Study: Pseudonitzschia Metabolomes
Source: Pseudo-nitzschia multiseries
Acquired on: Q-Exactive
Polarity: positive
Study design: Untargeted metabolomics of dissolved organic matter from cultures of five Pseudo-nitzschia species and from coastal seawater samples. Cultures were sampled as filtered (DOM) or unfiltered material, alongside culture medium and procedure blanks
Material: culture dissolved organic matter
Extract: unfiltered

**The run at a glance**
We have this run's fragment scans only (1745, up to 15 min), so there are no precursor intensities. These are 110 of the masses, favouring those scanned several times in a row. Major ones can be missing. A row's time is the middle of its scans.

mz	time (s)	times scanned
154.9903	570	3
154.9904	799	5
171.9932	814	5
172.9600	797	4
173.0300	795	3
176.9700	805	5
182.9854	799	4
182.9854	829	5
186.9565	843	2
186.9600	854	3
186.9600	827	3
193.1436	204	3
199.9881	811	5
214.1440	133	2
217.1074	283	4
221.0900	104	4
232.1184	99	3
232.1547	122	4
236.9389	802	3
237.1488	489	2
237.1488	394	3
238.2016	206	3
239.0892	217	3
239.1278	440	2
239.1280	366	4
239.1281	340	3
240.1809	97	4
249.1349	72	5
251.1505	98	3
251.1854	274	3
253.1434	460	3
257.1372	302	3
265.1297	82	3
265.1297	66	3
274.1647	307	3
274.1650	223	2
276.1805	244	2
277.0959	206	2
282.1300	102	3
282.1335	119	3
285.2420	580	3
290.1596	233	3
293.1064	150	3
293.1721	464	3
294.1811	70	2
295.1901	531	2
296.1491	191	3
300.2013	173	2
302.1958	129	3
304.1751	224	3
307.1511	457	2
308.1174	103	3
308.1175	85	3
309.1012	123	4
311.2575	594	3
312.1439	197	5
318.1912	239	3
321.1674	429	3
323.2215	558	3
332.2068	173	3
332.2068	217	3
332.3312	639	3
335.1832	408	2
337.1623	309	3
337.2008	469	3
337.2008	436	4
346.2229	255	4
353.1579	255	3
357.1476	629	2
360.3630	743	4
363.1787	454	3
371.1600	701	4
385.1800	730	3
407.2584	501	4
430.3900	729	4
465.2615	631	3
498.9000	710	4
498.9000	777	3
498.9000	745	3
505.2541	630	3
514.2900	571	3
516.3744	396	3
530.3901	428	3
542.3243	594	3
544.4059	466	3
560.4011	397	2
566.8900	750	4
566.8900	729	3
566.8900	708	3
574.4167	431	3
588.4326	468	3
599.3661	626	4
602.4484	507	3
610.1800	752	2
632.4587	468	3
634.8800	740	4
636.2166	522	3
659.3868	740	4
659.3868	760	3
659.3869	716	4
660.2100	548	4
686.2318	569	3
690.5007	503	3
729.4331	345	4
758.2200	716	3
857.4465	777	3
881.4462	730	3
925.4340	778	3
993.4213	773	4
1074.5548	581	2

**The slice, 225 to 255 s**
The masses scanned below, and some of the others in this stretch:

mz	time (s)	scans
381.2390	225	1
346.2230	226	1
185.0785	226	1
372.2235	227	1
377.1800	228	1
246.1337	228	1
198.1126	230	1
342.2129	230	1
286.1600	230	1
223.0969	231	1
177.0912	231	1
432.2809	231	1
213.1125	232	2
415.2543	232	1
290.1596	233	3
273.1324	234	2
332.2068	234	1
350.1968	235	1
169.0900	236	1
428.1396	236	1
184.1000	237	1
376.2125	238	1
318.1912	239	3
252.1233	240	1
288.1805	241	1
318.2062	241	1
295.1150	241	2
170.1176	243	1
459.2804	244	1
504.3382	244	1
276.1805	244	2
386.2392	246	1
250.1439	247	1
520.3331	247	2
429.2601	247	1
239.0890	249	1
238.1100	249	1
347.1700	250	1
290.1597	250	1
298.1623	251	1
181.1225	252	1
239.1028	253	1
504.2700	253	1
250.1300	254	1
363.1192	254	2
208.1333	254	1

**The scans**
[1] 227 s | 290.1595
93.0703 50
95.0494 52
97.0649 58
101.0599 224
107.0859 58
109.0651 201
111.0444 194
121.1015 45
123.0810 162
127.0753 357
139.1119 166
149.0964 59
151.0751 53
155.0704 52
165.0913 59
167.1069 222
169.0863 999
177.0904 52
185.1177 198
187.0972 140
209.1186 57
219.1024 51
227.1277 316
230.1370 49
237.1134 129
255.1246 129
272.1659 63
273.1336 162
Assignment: Composition C13H24NO6+; not identified further. Confidence 0.98.
Peak formulas, by exact mass: 273.1336 = C13H21O6+ loss of NH3 | 237.1134 = C13H17O4+ loss of 2 H2O + NH3 | 227.1277 = C12H19O4+ loss of CH5NO2 | 219.1024 = C13H15O3+ | 209.1186 = C12H17O3+ | 187.0972 = C9H15O4+ | 185.1177 = C10H17O3+ | 177.0904 = C11H13O2+ | 169.0863 = C9H13O3+ | 167.1069 = C10H15O2+ | 165.0913 = C10H13O2+ | 155.0704 = C8H11O3+ | 151.0751 = C9H11O2+ | 149.0964 = C10H13O+ | 139.1119 = C9H15O+ | 127.0753 = C7H11O2+ | 123.0810 = C8H11O+ | 121.1015 = C9H13+ | 111.0444 = C6H7O2+ | 109.0651 = C7H9O+ | 107.0859 = C8H11+ | 101.0599 = C5H9O2+ | 97.0649 = C6H9O+ | 95.0494 = C6H7O+ | 93.0703 = C7H9+

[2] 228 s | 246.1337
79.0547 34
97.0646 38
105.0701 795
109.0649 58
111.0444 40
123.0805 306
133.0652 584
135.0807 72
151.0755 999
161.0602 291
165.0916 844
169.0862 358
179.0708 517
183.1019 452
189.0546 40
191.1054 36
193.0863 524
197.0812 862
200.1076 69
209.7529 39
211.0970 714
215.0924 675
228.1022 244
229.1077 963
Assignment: Composition C11H20NO5+; not identified further. Confidence 1.00.
Peak formulas, by exact mass: 229.1077 = C11H17O5+ loss of NH3 | 215.0924 = C10H15O5+ loss of CH5N | 211.0970 = C11H15O4+ loss of H2O + NH3 | 197.0812 = C10H13O4+ | 193.0863 = C11H13O3+ loss of 2 H2O + NH3 | 183.1019 = C10H15O3+ loss of CH5NO2 | 179.0708 = C10H11O3+ | 169.0862 = C9H13O3+ loss of C2H7NO2 | 165.0916 = C10H13O2+ | 161.0602 = C10H9O2+ | 151.0755 = C9H11O2+ | 135.0807 = C9H11O+ | 133.0652 = C9H9O+ | 123.0805 = C8H11O+ | 109.0649 = C7H9O+ | 105.0701 = C8H9+

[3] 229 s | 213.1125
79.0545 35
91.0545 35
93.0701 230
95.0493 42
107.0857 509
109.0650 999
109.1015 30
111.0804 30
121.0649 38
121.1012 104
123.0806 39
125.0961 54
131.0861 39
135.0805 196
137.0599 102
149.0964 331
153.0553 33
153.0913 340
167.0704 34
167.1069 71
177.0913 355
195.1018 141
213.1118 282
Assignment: Likely formula C11H16O4 ([M+H]+, ion C11H17O4+). Confidence 0.89.
Peak formulas, by exact mass: 213.1118 = precursor | 195.1018 = C11H15O3+ loss of H2O | 177.0913 = C11H13O2+ loss of 2 H2O | 167.1069 = C10H15O2+ loss of CH2O2 | 153.0913 = C9H13O2+ loss of C2H4O2 | 149.0964 = C10H13O+ loss of CH2O2 + H2O | 137.0599 = C8H9O2+ loss of C3H8O2 | 135.0805 = C9H11O+ loss of C2H6O3 | 125.0961 = C8H13O+ loss of C3H4O3 | 121.1012 = C9H13+ loss of C2H4O4 | 109.0650 = C7H9O+ | 107.0857 = C8H11+ | 95.0493 = C6H7O+ | 93.0701 = C7H9+

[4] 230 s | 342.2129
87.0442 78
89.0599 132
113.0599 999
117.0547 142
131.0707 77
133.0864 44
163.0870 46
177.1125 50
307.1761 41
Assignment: Likely formula C14H28O8 ([M+NH4]+, ion C14H32NO8+). Confidence 0.95.
Peak formulas, by exact mass: 307.1761 = C14H27O7+ loss of H2O + NH3 | 177.1125 = C8H17O4+ | 133.0864 = C6H13O3+ | 131.0707 = C6H11O3+ | 117.0547 = C5H9O3+ | 113.0599 = C6H9O2+ | 89.0599 = C4H9O2+ | 87.0442 = C4H7O2+

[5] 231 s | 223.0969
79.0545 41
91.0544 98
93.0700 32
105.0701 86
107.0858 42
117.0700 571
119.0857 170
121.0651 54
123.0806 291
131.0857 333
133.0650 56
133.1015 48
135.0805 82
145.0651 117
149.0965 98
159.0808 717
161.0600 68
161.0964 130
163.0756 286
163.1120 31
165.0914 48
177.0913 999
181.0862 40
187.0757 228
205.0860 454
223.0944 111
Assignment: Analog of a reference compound (CC(C(=O)O)=C1CCC2(C)CCC(=O)C(C)C2C1=O); mass difference -42.0470, -C3H6. (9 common, 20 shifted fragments) So [M+H]+ of C12H14O4. The formula is firmer than the structure.
Peak formulas, by exact mass: 223.0944 = precursor | 205.0860 = C12H13O3+ loss of H2O | 187.0757 = C12H11O2+ loss of 2 H2O | 177.0913 = C11H13O2+ loss of CH2O2 | 163.0756 = C10H11O2+ loss of C2H4O2 | 161.0964 = C11H13O+ loss of CH2O3 | 159.0808 = C11H11O+ loss of CH2O2 + H2O | 149.0965 = C10H13O+ loss of C2H2O3 | 145.0651 = C10H9O+ loss of C2H6O3 | 135.0805 = C9H11O+ loss of C3H4O3 | 133.1015 = C10H13+ loss of C2H2O4 | 133.0650 = C9H9O+ loss of C3H6O3 | 131.0857 = C10H11+ loss of C2H4O4 | 123.0806 = C8H11O+ | 121.0651 = C8H9O+ | 119.0857 = C9H11+ | 117.0700 = C9H9+ | 107.0858 = C8H11+ | 105.0701 = C8H9+ | 93.0700 = C7H9+ | 91.0544 = C7H7+ | 79.0545 = C6H7+

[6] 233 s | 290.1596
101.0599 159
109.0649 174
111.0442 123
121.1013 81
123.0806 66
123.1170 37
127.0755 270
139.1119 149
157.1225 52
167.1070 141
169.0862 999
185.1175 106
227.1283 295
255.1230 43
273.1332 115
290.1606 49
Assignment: Composition C13H24NO6+; not identified further. Confidence 0.99.
Peak formulas, by exact mass: 290.1606 = precursor | 273.1332 = C13H21O6+ loss of NH3 | 255.1230 = C13H19O5+ loss of H2O + NH3 | 227.1283 = C12H19O4+ loss of CH5NO2 | 185.1175 = C10H17O3+ | 169.0862 = C9H13O3+ | 167.1070 = C10H15O2+ | 157.1225 = C9H17O2+ | 139.1119 = C9H15O+ | 127.0755 = C7H11O2+ | 123.0806 = C8H11O+ | 121.1013 = C9H13+ | 111.0442 = C6H7O2+ | 109.0649 = C7H9O+ | 101.0599 = C5H9O2+

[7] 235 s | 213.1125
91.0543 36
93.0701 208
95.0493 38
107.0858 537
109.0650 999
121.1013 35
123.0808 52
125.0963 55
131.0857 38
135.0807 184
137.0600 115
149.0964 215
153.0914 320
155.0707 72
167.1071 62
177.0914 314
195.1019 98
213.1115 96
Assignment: Likely formula C11H16O4 ([M+H]+, ion C11H17O4+). Confidence 0.89.
Peak formulas, by exact mass: 213.1115 = precursor | 195.1019 = C11H15O3+ loss of H2O | 177.0914 = C11H13O2+ loss of 2 H2O | 167.1071 = C10H15O2+ loss of CH2O2 | 155.0707 = C8H11O3+ loss of C3H6O | 153.0914 = C9H13O2+ loss of C2H4O2 | 149.0964 = C10H13O+ loss of CH2O2 + H2O | 137.0600 = C8H9O2+ loss of C3H8O2 | 135.0807 = C9H11O+ loss of C2H6O3 | 125.0963 = C8H13O+ loss of C3H4O3 | 123.0808 = C8H11O+ loss of C3H6O3 | 109.0650 = C7H9O+ | 107.0858 = C8H11+ | 93.0701 = C7H9+

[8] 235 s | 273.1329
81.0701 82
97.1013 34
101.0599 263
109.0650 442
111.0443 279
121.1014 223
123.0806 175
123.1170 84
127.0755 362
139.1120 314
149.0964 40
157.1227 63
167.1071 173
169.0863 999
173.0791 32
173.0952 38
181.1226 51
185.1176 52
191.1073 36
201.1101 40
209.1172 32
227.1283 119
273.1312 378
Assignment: Likely formula C13H20O6 ([M+H]+, ion C13H21O6+). Confidence 0.91.
Peak formulas, by exact mass: 273.1312 = precursor | 227.1283 = C12H19O4+ loss of CH2O2 | 185.1176 = C10H17O3+ loss of C3H4O3 | 181.1226 = C11H17O2+ loss of C2H4O4 | 169.0863 = C9H13O3+ | 167.1071 = C10H15O2+ | 157.1227 = C9H17O2+ | 149.0964 = C10H13O+ | 139.1120 = C9H15O+ | 127.0755 = C7H11O2+ | 123.1170 = C9H15+ | 123.0806 = C8H11O+ | 121.1014 = C9H13+ | 111.0443 = C6H7O2+ | 109.0650 = C7H9O+ | 101.0599 = C5H9O2+ | 81.0701 = C6H9+

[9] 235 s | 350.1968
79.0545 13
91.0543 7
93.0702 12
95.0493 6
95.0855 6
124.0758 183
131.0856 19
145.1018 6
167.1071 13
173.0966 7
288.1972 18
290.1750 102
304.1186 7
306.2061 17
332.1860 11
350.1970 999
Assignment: Ion formula probably C19H28NO5+. Confidence 0.86.
Peak formulas, by exact mass: 350.1970 = precursor | 332.1860 = C19H26NO4+ loss of H2O | 306.2061 = C18H28NO3+ loss of CO2 | 290.1750 = C17H24NO3+ loss of C2H4O2 | 288.1972 = C18H26NO2+ loss of CH2O3 | 167.1071 = C10H15O2+ | 131.0856 = C10H11+ | 124.0758 = C7H10NO+ | 93.0702 = C7H9+ | 79.0545 = C6H7+

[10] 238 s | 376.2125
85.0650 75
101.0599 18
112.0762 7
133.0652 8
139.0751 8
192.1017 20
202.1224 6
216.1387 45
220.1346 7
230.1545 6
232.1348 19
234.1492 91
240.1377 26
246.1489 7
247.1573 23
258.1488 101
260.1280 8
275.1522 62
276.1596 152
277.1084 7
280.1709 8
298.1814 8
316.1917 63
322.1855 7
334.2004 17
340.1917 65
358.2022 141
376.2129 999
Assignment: Composition C21H30NO5+; not identified further. Confidence 0.97.
Peak formulas, by exact mass: 376.2129 = precursor | 358.2022 = C21H28NO4+ loss of H2O | 340.1917 = C21H26NO3+ loss of 2 H2O | 334.2004 = C19H28NO4+ loss of C2H2O | 316.1917 = C19H26NO3+ loss of C2H4O2 | 298.1814 = C19H24NO2+ loss of C2H6O3 | 280.1709 = C19H22NO+ | 277.1084 = C15H17O5+ loss of C6H13N | 276.1596 = C16H22NO3+ | 275.1522 = C16H21NO3+• | 260.1280 = C15H18NO3+ | 258.1488 = C16H20NO2+ | 247.1573 = C15H21NO2+• | 246.1489 = C15H20NO2+ | 240.1377 = C16H18NO+ | 234.1492 = C14H20NO2+ | 230.1545 = C15H20NO+ | 220.1346 = C13H18NO2+ | 216.1387 = C14H18NO+ | 202.1224 = C13H16NO+ | 192.1017 = C11H14NO2+ | 139.0751 = C8H11O2+ | 133.0652 = C9H9O+ | 112.0762 = C6H10NO+ | 101.0599 = C5H9O2+ | 85.0650 = C5H9O+

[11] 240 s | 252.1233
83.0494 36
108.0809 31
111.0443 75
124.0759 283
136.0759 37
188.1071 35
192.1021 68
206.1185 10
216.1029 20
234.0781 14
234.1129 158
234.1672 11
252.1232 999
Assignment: Composition C13H18NO4+; not identified further. Confidence 1.00.
Peak formulas, by exact mass: 252.1232 = precursor | 234.1129 = C13H16NO3+ loss of H2O | 216.1029 = C13H14NO2+ loss of 2 H2O | 192.1021 = C11H14NO2+ loss of C2H4O2 | 188.1071 = C12H14NO+ loss of CH2O2 + H2O | 136.0759 = C8H10NO+ | 124.0759 = C7H10NO+ | 111.0443 = C6H7O2+ | 108.0809 = C7H10N+ | 83.0494 = C5H7O+

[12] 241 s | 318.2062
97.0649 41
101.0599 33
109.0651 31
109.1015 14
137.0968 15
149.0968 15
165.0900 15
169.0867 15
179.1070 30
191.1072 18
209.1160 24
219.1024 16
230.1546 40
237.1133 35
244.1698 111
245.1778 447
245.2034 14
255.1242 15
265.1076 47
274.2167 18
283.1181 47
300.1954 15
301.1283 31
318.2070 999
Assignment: Composition C19H28NO3+; not identified further. Confidence 1.00.
Peak formulas, by exact mass: 318.2070 = precursor | 245.1778 = C16H23NO+• | 244.1698 = C16H22NO+ loss of C3H6O2 | 230.1546 = C15H20NO+ loss of C4H8O2 | 191.1072 = C12H15O2+ | 179.1070 = C11H15O2+ | 109.0651 = C7H9O+ | 101.0599 = C5H9O2+ | 97.0649 = C6H9O+

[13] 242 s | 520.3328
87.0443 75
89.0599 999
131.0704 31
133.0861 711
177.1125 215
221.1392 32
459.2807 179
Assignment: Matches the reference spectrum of undecaethylene glycol. Formula C22H46O12, ion [M+NH4]+, structure C(COCCOCCOCCOCCOCCOCCOCCO)OCCOCCOCCO.
Peak formulas, by exact mass: 221.1392 = C10H21O5+ from *CCOCCOCCOCCOCCO | 177.1125 = C8H17O4+ from *CCOCCOCCOCCO | 133.0861 = C6H13O3+ from *CCOCCOCCO | 131.0704 = C6H11O3+ | 89.0599 = C4H9O2+ from *CCOCCO | 87.0443 = C4H7O2+

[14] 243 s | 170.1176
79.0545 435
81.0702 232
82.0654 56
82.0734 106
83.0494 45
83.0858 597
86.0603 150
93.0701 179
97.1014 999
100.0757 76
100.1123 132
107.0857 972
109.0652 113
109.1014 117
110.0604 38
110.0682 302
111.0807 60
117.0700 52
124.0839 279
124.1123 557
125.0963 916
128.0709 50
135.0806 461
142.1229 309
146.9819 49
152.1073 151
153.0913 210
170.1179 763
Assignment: Composition C9H16NO2+; not identified further. Confidence 1.00.
Peak formulas, by exact mass: 170.1179 = precursor | 153.0913 = C9H13O2+ loss of NH3 | 152.1073 = C9H14NO+ loss of H2O | 142.1229 = C8H16NO+ loss of CO | 135.0806 = C9H11O+ loss of H2O + NH3 | 128.0709 = C6H10NO2+ loss of C3H6 | 125.0963 = C8H13O+ loss of CH3NO | 124.1123 = C8H14N+ loss of CH2O2 | 117.0700 = C9H9+ loss of 2 H2O + NH3 | 111.0807 = C7H11O+ loss of C2H5NO | 109.1014 = C8H13+ loss of CH3NO2 | 109.0652 = C7H9O+ loss of C2H7NO | 107.0857 = C8H11+ loss of CH5NO2 | 100.1123 = C6H14N+ loss of C3H2O2 | 100.0757 = C5H10NO+ loss of C4H6O | 97.1014 = C7H13+ loss of C2H3NO2 | 93.0701 = C7H9+ loss of C2H7NO2 | 86.0603 = C4H8NO+ loss of C5H8O | 83.0858 = C6H11+ loss of C3H5NO2 | 83.0494 = C5H7O+ loss of C4H9NO | 82.0654 = C5H8N+ loss of C4H8O2 | 81.0702 = C6H9+ loss of C3H7NO2 | 79.0545 = C6H7+ loss of C3H9NO2
Candidates for C9H17NO3 [M+H-H2O]+, with the chance of each: 9-amino-9-oxononanoic acid, NC(=O)CCCCCCCC(=O)O 0.10 | something else 0.90

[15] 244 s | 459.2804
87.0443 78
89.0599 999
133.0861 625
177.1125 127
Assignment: [M+H]+ of C20H42O11: decaethylene glycol, OCCOCCOCCOCCOCCOCCOCCOCCOCCOCCO. Confidence 0.92.
Peak formulas, by exact mass: 177.1125 = C8H17O4+ from *CCOCCOCCOCCO | 133.0861 = C6H13O3+ from *CCOCCOCCO | 89.0599 = C4H9O2+ from *CCOCCO | 87.0443 = C4H7O2+
Candidates for C20H42O11 [M+H]+, with the chance of each: decaethylene glycol, OCCOCCOCCOCCOCCOCCOCCOCCOCCOCCO 0.92 | something else 0.08

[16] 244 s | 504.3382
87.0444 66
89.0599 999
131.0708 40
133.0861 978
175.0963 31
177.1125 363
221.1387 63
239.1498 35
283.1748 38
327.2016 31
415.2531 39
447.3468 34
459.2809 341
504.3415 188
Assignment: Likely formula C22H46O11 ([M+NH4]+, ion C22H50NO11+). Confidence 0.94.
Peak formulas, by exact mass: 504.3415 = precursor | 459.2809 = C20H43O11+ loss of C2H7N | 221.1387 = C10H21O5+ | 177.1125 = C8H17O4+ | 133.0861 = C6H13O3+ | 89.0599 = C4H9O2+ | 87.0444 = C4H7O2+
Candidates for C22H46O11 [M+NH4]+, with the chance of each: CCOCCOCCOCCOCCOCCOCCOCCOCCOCCOCCO 0.56 | OCCOCCOCCOCCOCCCCOCCOCCOCCOCCOCCO 0.03 | something else 0.41

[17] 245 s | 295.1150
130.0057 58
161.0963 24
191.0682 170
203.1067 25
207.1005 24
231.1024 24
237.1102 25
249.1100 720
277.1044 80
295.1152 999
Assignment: Composition C13H20NaO6+; not identified further. Another ion of the same compound would help confirm this. Confidence 0.98.
Peak formulas, by exact mass: 295.1152 = precursor | 277.1044 = C13H18NaO5+ loss of H2O | 249.1100 = C12H18NaO4+ loss of CH2O2 | 191.0682 = C9H12NaO3+

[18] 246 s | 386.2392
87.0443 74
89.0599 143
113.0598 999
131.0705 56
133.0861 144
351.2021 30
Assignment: Likely formula C16H32O9 ([M+NH4]+, ion C16H36NO9+). Confidence 0.95.
Peak formulas, by exact mass: 133.0861 = C6H13O3+ | 131.0705 = C6H11O3+ | 113.0598 = C6H9O2+ | 89.0599 = C4H9O2+ | 87.0443 = C4H7O2+

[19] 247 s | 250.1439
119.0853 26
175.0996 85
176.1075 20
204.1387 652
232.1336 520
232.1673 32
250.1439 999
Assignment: Composition C14H20NO3+; not identified further. Confidence 1.00.
Peak formulas, by exact mass: 250.1439 = precursor | 232.1336 = C14H18NO2+ loss of H2O | 204.1387 = C13H18NO+ loss of CH2O2 | 175.0996 = C11H13NO+•

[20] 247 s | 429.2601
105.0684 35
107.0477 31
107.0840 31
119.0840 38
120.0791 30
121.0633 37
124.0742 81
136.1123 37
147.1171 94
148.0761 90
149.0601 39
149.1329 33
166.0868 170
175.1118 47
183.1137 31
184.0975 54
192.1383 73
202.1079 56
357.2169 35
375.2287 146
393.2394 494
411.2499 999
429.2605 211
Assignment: Likely formula C21H36N2O7 ([M+H]+, ion C21H37N2O7+). Confidence 0.98.
Peak formulas, by exact mass: 429.2605 = precursor | 411.2499 = C21H35N2O6+ loss of H2O | 393.2394 = C21H33N2O5+ loss of 2 H2O | 375.2287 = C21H31N2O4+ loss of 3 H2O | 202.1079 = C9H16NO4+ | 192.1383 = C12H18NO+ | 184.0975 = C9H14NO3+ | 175.1118 = C12H15O+ | 166.0868 = C9H12NO2+ | 148.0761 = C9H10NO+ | 147.1171 = C11H15+

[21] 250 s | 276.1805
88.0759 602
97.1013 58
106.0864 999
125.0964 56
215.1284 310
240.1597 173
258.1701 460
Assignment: Likely formula C13H25NO5 ([M+H]+, ion C13H26NO5+). Confidence 1.00.
Peak formulas, by exact mass: 258.1701 = C13H24NO4+ loss of H2O | 240.1597 = C13H22NO3+ loss of 2 H2O | 215.1284 = C11H19O4+ loss of C2H7NO | 125.0964 = C8H13O+ | 106.0864 = C4H12NO2+ | 97.1013 = C7H13+ | 88.0759 = C4H10NO+
Candidates for C13H25NO5 [M+H]+, with the chance of each: O=C(O)CCCCCCCC(=O)OCCNCCO (in silico) 0.19 | O=C(O)CCCCCCCC(=O)N(CCO)CCO (in silico) 0.05 | something else 0.76

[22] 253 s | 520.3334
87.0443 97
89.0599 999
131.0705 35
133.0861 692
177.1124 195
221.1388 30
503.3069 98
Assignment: C22H46O12, seen as [M+NH4]+. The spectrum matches undecaethylene glycol, OCCOCCOCCOCCOCCOCCOCCOCCOCCOCCOCCO (MSI level 2).
Peak formulas, by exact mass: 503.3069 = C22H47O12+ loss of NH3 | 221.1388 = C10H21O5+ from *CCOCCOCCOCCOCCO | 177.1124 = C8H17O4+ from *CCOCCOCCOCCO | 133.0861 = C6H13O3+ from *CCOCCOCCO | 131.0705 = C6H11O3+ | 89.0599 = C4H9O2+ from *CCOCCO | 87.0443 = C4H7O2+

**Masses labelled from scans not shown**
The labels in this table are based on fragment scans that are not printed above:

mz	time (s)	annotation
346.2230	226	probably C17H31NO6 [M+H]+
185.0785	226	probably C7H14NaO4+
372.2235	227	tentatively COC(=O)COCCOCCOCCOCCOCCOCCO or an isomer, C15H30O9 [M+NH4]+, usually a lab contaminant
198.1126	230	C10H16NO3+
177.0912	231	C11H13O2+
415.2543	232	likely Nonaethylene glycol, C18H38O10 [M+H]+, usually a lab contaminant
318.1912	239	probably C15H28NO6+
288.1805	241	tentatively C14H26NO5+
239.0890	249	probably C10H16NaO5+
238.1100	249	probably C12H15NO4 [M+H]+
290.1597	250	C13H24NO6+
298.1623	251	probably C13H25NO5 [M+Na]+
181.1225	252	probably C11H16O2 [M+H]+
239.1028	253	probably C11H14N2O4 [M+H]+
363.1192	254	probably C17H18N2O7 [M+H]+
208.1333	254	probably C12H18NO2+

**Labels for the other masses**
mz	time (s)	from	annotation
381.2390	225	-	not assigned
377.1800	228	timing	probably [M+Na]+ of the molecule that gives 372.2235 (tentatively COC(=O)COCCOCCOCCOCCOCCOCCO or an isomer), usually a lab contaminant
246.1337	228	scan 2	C11H20NO5+
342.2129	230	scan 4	probably C14H28O8 [M+NH4]+
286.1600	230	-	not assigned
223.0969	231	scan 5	probably C12H14O4 [M+H]+
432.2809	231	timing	probably [M+NH4]+ of the molecule that gives 415.2543 (likely Nonaethylene glycol), usually a lab contaminant
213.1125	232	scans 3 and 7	probably C11H16O4 [M+H]+
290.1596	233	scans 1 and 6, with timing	probably [M+NH4]+ of the molecule that gives 273.1324 (C13H20O6)
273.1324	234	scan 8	probably C13H20O6 [M+H]+
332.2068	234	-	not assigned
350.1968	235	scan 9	tentatively C19H28NO5+
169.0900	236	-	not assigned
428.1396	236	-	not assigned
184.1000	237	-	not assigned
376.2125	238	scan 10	C21H30NO5+
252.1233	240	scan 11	C13H18NO4+
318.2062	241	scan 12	C19H28NO3+
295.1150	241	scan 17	probably C13H20NaO6+
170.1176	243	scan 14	C9H16NO2+
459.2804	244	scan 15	decaethylene glycol, C20H42O11 [M+H]+, usually a lab contaminant
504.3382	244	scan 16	probably C22H46O11 [M+NH4]+, in a PEG-type series, so probably a contaminant
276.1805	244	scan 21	probably C13H25NO5 [M+H]+
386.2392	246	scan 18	probably C16H32O9 [M+NH4]+
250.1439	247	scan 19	C14H20NO3+
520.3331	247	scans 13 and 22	putatively undecaethylene glycol, C22H46O12 [M+NH4]+, usually a lab contaminant
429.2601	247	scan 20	probably C21H36N2O7 [M+H]+
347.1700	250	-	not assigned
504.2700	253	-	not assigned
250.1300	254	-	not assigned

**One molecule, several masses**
- At 227 s, 2 masses probably come from one molecule, tentatively COC(=O)COCCOCCOCCOCCOCCOCCO or an isomer (C15H30O9), usually a lab contaminant: 372.2235 [M+NH4]+ and 377.1800 [M+Na]+.
- At 232 s, 2 masses probably come from one molecule, likely Nonaethylene glycol (C18H38O10), usually a lab contaminant: 415.2543 [M+H]+ and 432.2809 [M+NH4]+.
- At 234 s, 2 masses probably come from one molecule, C13H20O6: 273.1324 [M+H]+ and 290.1596 [M+NH4]+.